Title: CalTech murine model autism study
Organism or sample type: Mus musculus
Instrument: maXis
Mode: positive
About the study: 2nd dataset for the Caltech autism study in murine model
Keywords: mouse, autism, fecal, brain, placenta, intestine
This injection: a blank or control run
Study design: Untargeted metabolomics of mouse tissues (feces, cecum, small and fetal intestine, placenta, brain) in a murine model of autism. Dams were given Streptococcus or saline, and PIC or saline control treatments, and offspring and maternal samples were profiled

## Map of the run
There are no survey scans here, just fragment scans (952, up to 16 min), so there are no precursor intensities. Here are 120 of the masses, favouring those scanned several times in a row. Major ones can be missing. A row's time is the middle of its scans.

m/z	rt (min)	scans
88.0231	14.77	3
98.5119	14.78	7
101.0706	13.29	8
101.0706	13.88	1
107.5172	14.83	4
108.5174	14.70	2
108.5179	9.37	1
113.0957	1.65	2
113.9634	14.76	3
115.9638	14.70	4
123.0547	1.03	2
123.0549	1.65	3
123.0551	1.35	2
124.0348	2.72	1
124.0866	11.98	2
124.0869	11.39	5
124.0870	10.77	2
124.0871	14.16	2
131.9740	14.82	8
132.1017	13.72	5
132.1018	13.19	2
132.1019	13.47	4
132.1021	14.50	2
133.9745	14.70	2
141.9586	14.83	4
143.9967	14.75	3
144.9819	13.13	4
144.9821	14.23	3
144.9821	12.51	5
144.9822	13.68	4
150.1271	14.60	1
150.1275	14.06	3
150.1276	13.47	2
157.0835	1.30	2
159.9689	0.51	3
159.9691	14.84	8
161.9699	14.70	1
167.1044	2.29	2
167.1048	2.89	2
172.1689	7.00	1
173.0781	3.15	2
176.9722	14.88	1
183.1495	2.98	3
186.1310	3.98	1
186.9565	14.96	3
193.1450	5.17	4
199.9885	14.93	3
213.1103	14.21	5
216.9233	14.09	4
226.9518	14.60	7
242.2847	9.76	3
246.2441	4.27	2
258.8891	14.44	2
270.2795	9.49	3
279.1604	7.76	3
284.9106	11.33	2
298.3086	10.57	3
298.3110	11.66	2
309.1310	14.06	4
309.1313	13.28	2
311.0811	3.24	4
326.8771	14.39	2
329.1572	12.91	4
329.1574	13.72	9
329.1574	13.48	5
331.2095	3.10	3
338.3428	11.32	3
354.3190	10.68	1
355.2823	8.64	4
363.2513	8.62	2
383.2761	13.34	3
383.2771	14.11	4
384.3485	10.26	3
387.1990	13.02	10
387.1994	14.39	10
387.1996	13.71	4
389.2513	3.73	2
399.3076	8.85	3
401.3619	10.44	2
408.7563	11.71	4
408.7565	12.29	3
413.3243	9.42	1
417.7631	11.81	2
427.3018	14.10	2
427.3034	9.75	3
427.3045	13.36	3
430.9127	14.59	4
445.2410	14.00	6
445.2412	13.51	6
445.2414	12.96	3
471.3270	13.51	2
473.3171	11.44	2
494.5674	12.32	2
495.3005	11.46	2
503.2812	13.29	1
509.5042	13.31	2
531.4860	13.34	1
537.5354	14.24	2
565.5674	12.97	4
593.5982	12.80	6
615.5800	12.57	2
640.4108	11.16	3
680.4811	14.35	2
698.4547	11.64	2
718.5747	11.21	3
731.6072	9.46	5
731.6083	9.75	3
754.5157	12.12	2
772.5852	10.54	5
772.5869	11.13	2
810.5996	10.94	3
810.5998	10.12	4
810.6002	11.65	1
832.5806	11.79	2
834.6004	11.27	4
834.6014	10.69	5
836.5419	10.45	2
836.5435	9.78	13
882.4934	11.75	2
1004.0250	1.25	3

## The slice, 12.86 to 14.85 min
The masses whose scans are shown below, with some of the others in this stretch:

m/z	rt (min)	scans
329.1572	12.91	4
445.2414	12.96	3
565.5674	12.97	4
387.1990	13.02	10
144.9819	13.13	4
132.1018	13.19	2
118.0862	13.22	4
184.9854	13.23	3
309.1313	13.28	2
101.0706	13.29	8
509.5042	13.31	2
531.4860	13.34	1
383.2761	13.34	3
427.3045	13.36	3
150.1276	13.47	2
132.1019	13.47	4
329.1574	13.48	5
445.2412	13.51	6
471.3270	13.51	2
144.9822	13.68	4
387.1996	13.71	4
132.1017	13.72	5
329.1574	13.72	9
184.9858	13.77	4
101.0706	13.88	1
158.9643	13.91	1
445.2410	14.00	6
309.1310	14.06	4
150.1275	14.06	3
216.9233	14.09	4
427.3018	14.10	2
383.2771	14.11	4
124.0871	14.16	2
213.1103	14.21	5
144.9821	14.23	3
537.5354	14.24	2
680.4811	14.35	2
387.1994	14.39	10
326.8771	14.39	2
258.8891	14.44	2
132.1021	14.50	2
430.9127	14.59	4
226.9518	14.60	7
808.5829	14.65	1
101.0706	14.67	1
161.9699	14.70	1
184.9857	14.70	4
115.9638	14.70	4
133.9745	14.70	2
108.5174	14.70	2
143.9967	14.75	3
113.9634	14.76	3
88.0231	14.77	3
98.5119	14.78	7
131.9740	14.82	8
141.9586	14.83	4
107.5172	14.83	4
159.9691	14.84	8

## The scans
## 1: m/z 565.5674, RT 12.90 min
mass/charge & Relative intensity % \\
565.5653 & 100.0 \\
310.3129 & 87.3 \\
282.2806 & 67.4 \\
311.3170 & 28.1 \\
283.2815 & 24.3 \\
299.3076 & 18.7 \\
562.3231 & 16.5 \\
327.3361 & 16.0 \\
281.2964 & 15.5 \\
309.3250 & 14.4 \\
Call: Best ion formula, uncertain: C36H73N2O2+.

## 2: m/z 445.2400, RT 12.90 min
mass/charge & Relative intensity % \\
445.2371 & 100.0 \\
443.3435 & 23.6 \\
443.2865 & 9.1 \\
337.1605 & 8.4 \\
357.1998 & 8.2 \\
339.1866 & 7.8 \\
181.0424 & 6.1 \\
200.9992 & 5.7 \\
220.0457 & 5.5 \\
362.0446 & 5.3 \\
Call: Unknown.

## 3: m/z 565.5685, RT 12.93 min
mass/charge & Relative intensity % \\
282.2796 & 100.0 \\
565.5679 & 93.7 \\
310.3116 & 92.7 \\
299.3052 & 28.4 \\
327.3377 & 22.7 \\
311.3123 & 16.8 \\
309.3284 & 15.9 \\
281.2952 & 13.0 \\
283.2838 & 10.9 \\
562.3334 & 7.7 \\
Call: Tentatively N-[2-(hexadecanoylamino)ethyl]octadecanamide, CCCCCCCCCCCCCCCCCC(=O)NCCNC(=O)CCCCCCCCCCCCCCC or a related isomer (C36H72N2O2, [M+H]+). Confidence 0.55.
Annotated peaks:
  281.2952 C18H37N2+
  282.2796 C18H36NO+
  299.3052 C18H39N2O+
  309.3284 C20H41N2+
  310.3116 C20H40NO+
  327.3377 C20H43N2O+
  565.5679 precursor

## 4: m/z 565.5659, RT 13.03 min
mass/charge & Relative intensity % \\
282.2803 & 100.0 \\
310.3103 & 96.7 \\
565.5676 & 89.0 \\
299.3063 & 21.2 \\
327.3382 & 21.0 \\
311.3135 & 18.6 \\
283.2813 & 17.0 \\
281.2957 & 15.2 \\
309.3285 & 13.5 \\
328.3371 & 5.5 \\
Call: Tentatively N-[2-(hexadecanoylamino)ethyl]octadecanamide, CCCCCCCCCCCCCCCCCC(=O)NCCNC(=O)CCCCCCCCCCCCCCC or a related isomer (C36H72N2O2, [M+H]+). Confidence 0.56.
Annotated peaks:
  281.2957 C18H37N2+
  282.2803 C18H36NO+
  299.3063 C18H39N2O+
  310.3103 C20H40NO+
  327.3382 C20H43N2O+
  565.5676 precursor

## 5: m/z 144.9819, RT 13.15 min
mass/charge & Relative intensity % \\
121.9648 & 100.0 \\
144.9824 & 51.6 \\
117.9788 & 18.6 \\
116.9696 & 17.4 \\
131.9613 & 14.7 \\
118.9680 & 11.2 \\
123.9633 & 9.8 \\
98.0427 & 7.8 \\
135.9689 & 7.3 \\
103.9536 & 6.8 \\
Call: Reads as inorganic or metal-containing ion. This scan alone may not settle the call. Confidence 0.76.

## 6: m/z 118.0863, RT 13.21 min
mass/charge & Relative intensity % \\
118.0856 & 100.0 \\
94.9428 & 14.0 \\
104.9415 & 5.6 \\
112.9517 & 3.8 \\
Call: The ion is C5H12NO2+.

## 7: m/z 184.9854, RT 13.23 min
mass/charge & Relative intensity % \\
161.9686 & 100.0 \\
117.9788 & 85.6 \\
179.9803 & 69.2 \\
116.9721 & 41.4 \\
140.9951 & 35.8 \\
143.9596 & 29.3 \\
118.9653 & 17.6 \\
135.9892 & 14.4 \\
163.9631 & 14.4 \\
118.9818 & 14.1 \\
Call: Reads as inorganic or metal-containing ion. Confidence 0.80.

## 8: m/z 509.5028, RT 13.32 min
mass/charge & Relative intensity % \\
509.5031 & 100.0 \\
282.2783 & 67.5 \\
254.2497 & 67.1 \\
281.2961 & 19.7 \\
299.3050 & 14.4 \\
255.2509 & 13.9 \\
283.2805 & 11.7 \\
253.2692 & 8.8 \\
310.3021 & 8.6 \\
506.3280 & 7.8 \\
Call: The ion is C32H65N2O2+. This scan alone may not settle the call.

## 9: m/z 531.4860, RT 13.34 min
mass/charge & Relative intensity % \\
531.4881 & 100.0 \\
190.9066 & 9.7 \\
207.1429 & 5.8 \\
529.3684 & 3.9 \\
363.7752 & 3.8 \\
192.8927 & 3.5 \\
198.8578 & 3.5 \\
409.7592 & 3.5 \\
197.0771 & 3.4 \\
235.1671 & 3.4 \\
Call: Best ion formula, uncertain: C32H64N2NaO2+. Another ion of the same compound would help confirm this.

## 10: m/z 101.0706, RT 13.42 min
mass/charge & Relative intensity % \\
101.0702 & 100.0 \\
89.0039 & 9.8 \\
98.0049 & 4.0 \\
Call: Best ion formula, uncertain: C4H9N2O+. This scan alone may not settle the call.

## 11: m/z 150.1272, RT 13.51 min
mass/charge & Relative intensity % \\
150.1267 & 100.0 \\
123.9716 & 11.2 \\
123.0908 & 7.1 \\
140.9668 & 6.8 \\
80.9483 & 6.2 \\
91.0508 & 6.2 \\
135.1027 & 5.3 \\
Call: The ion is C10H16N+.

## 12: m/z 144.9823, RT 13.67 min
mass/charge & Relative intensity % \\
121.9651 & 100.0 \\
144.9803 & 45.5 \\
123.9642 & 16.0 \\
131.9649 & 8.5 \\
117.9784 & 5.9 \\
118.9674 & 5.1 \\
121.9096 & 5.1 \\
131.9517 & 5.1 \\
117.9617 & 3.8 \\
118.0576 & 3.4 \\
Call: Reads as inorganic or metal-containing ion. Confidence 0.80.

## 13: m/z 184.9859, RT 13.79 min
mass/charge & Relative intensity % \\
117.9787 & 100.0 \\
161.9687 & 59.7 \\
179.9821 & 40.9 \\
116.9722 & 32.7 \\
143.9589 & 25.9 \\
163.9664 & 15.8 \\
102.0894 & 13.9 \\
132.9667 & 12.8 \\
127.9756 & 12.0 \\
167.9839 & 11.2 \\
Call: Reads as inorganic or metal-containing ion. Confidence 0.80.

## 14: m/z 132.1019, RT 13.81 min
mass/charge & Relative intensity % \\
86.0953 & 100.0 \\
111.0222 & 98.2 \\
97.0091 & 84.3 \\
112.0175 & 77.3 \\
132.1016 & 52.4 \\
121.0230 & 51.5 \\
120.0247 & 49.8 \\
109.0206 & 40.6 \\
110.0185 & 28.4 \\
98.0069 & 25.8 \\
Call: Tentatively Leucine, CC(C)CC(N)C(=O)O or a related isomer (C6H13NO2, [M+H]+). Some main peaks are unassigned, so the spectrum may be mixed.

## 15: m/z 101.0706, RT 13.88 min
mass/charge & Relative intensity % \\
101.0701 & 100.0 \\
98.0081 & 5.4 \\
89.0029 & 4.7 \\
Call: Best ion formula, uncertain: C4H9N2O+. This scan alone may not settle the call.

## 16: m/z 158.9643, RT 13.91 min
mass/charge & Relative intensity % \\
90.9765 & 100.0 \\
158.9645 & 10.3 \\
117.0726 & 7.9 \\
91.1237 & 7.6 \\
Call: Reads as salt cluster ion. This scan alone may not settle the call. Confidence 0.94.

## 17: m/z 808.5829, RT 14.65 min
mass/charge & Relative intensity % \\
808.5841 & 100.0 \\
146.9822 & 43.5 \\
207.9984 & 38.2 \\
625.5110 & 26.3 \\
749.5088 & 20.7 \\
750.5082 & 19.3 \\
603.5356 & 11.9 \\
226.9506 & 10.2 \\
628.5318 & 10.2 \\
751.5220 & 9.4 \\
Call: Best ion formula, uncertain: C44H84NNaO8P+. Confidence 0.66. Class: Glycerophospholipids.
Annotated peaks:
  146.9822 C2H5NaO4P+
  628.5318 C40H70NO4+
  749.5088 C41H75NaO8P+ loss of C3H9N
  750.5082 C40H74NNaO8P+ loss of C4H10
  751.5220 C41H77NaO8P+ loss of C3H7N
  808.5841 precursor

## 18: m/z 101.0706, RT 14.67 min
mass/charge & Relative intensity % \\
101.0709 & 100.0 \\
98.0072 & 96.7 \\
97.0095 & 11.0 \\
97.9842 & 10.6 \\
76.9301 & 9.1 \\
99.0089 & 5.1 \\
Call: Best ion formula, uncertain: C4H9N2O+. This scan alone may not settle the call. Some main peaks are unassigned, so the spectrum may be mixed.

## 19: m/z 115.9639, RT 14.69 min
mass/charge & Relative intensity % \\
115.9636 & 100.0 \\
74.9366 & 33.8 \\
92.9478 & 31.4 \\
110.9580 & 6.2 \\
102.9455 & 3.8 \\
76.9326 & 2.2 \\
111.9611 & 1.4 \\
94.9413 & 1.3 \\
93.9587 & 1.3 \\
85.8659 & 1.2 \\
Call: Reads as inorganic or metal-containing ion. Confidence 0.80.

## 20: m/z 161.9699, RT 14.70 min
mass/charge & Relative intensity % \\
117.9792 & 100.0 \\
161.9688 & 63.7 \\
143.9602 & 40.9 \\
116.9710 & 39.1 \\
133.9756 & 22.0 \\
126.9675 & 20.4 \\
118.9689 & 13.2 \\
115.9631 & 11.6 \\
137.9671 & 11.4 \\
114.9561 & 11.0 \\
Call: Reads as inorganic or metal-containing ion. Confidence 0.80.

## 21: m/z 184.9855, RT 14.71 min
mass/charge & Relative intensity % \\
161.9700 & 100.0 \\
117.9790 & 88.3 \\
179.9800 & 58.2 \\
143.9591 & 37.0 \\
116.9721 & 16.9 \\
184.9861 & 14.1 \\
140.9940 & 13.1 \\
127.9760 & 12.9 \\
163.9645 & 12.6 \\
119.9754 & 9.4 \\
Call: Reads as inorganic or metal-containing ion. Confidence 0.80.

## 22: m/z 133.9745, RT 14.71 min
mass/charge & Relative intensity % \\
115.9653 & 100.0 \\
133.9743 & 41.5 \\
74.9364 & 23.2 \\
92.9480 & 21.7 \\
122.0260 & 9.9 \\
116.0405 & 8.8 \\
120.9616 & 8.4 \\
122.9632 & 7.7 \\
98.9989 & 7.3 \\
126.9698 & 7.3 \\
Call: Reads as inorganic or metal-containing ion. This scan alone may not settle the call. Confidence 0.77.

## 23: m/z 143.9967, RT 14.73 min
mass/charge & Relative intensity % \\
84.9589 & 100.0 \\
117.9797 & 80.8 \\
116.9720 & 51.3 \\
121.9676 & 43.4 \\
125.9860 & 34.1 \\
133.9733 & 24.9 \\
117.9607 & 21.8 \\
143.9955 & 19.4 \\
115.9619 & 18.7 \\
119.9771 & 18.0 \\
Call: Reads as inorganic or metal-containing ion. Confidence 0.80.

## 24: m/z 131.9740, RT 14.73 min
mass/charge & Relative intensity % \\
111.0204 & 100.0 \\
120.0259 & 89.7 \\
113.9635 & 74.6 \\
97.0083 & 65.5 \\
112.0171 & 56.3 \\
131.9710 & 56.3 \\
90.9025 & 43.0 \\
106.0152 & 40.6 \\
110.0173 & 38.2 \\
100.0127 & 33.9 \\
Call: Reads as inorganic or metal-containing ion. This scan alone may not settle the call. Confidence 0.78.

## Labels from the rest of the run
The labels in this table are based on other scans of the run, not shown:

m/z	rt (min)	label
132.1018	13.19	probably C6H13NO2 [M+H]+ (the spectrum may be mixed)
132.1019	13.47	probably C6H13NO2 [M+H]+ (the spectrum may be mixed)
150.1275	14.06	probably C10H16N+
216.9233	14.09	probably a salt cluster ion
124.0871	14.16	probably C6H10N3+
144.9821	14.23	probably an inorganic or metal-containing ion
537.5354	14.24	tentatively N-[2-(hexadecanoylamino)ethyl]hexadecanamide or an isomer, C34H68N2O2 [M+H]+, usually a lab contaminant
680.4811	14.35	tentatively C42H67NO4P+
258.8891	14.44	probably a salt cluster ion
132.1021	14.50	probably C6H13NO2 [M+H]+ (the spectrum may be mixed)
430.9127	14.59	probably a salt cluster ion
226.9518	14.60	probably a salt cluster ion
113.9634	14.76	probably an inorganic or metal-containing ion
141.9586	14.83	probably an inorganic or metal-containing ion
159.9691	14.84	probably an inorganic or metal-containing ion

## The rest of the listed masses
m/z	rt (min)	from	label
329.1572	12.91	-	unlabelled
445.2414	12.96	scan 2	unlabelled
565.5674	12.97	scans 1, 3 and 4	tentatively N-[2-(hexadecanoylamino)ethyl]octadecanamide or an isomer, C36H72N2O2 [M+H]+, usually a lab contaminant
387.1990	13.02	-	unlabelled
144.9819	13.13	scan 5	probably an inorganic or metal-containing ion
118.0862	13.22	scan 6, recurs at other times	probably C5H12NO2+ (perhaps background, or a peak's tail)
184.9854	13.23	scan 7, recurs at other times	probably an inorganic or metal-containing ion (perhaps background, or a peak's tail)
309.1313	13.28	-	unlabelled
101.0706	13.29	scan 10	tentatively C4H9N2O+
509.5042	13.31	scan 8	probably C32H65N2O2+
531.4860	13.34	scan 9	tentatively C32H64N2NaO2+
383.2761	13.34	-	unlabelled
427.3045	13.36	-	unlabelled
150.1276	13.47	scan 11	probably C10H16N+
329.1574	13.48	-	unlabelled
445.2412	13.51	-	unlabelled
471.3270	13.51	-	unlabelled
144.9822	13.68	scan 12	probably an inorganic or metal-containing ion
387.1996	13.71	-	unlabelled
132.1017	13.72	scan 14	tentatively Leucine or an isomer, C6H13NO2 [M+H]+ (the spectrum may be mixed)
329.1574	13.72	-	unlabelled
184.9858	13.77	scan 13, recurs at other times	probably an inorganic or metal-containing ion (perhaps background, or a peak's tail)
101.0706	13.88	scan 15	tentatively C4H9N2O+
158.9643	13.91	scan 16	probably a salt cluster ion
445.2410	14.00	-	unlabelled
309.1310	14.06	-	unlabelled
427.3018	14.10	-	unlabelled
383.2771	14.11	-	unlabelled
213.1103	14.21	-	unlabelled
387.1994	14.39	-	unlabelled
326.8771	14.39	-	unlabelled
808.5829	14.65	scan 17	tentatively C44H84NNaO8P+
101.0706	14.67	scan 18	tentatively C4H9N2O+ (the spectrum may be mixed)
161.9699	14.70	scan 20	probably an inorganic or metal-containing ion
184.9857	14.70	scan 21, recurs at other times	probably an inorganic or metal-containing ion (perhaps background, or a peak's tail)
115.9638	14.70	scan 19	probably an inorganic or metal-containing ion
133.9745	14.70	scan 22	probably an inorganic or metal-containing ion
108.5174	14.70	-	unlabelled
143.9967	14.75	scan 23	probably an inorganic or metal-containing ion
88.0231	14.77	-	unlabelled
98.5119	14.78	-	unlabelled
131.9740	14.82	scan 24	probably an inorganic or metal-containing ion
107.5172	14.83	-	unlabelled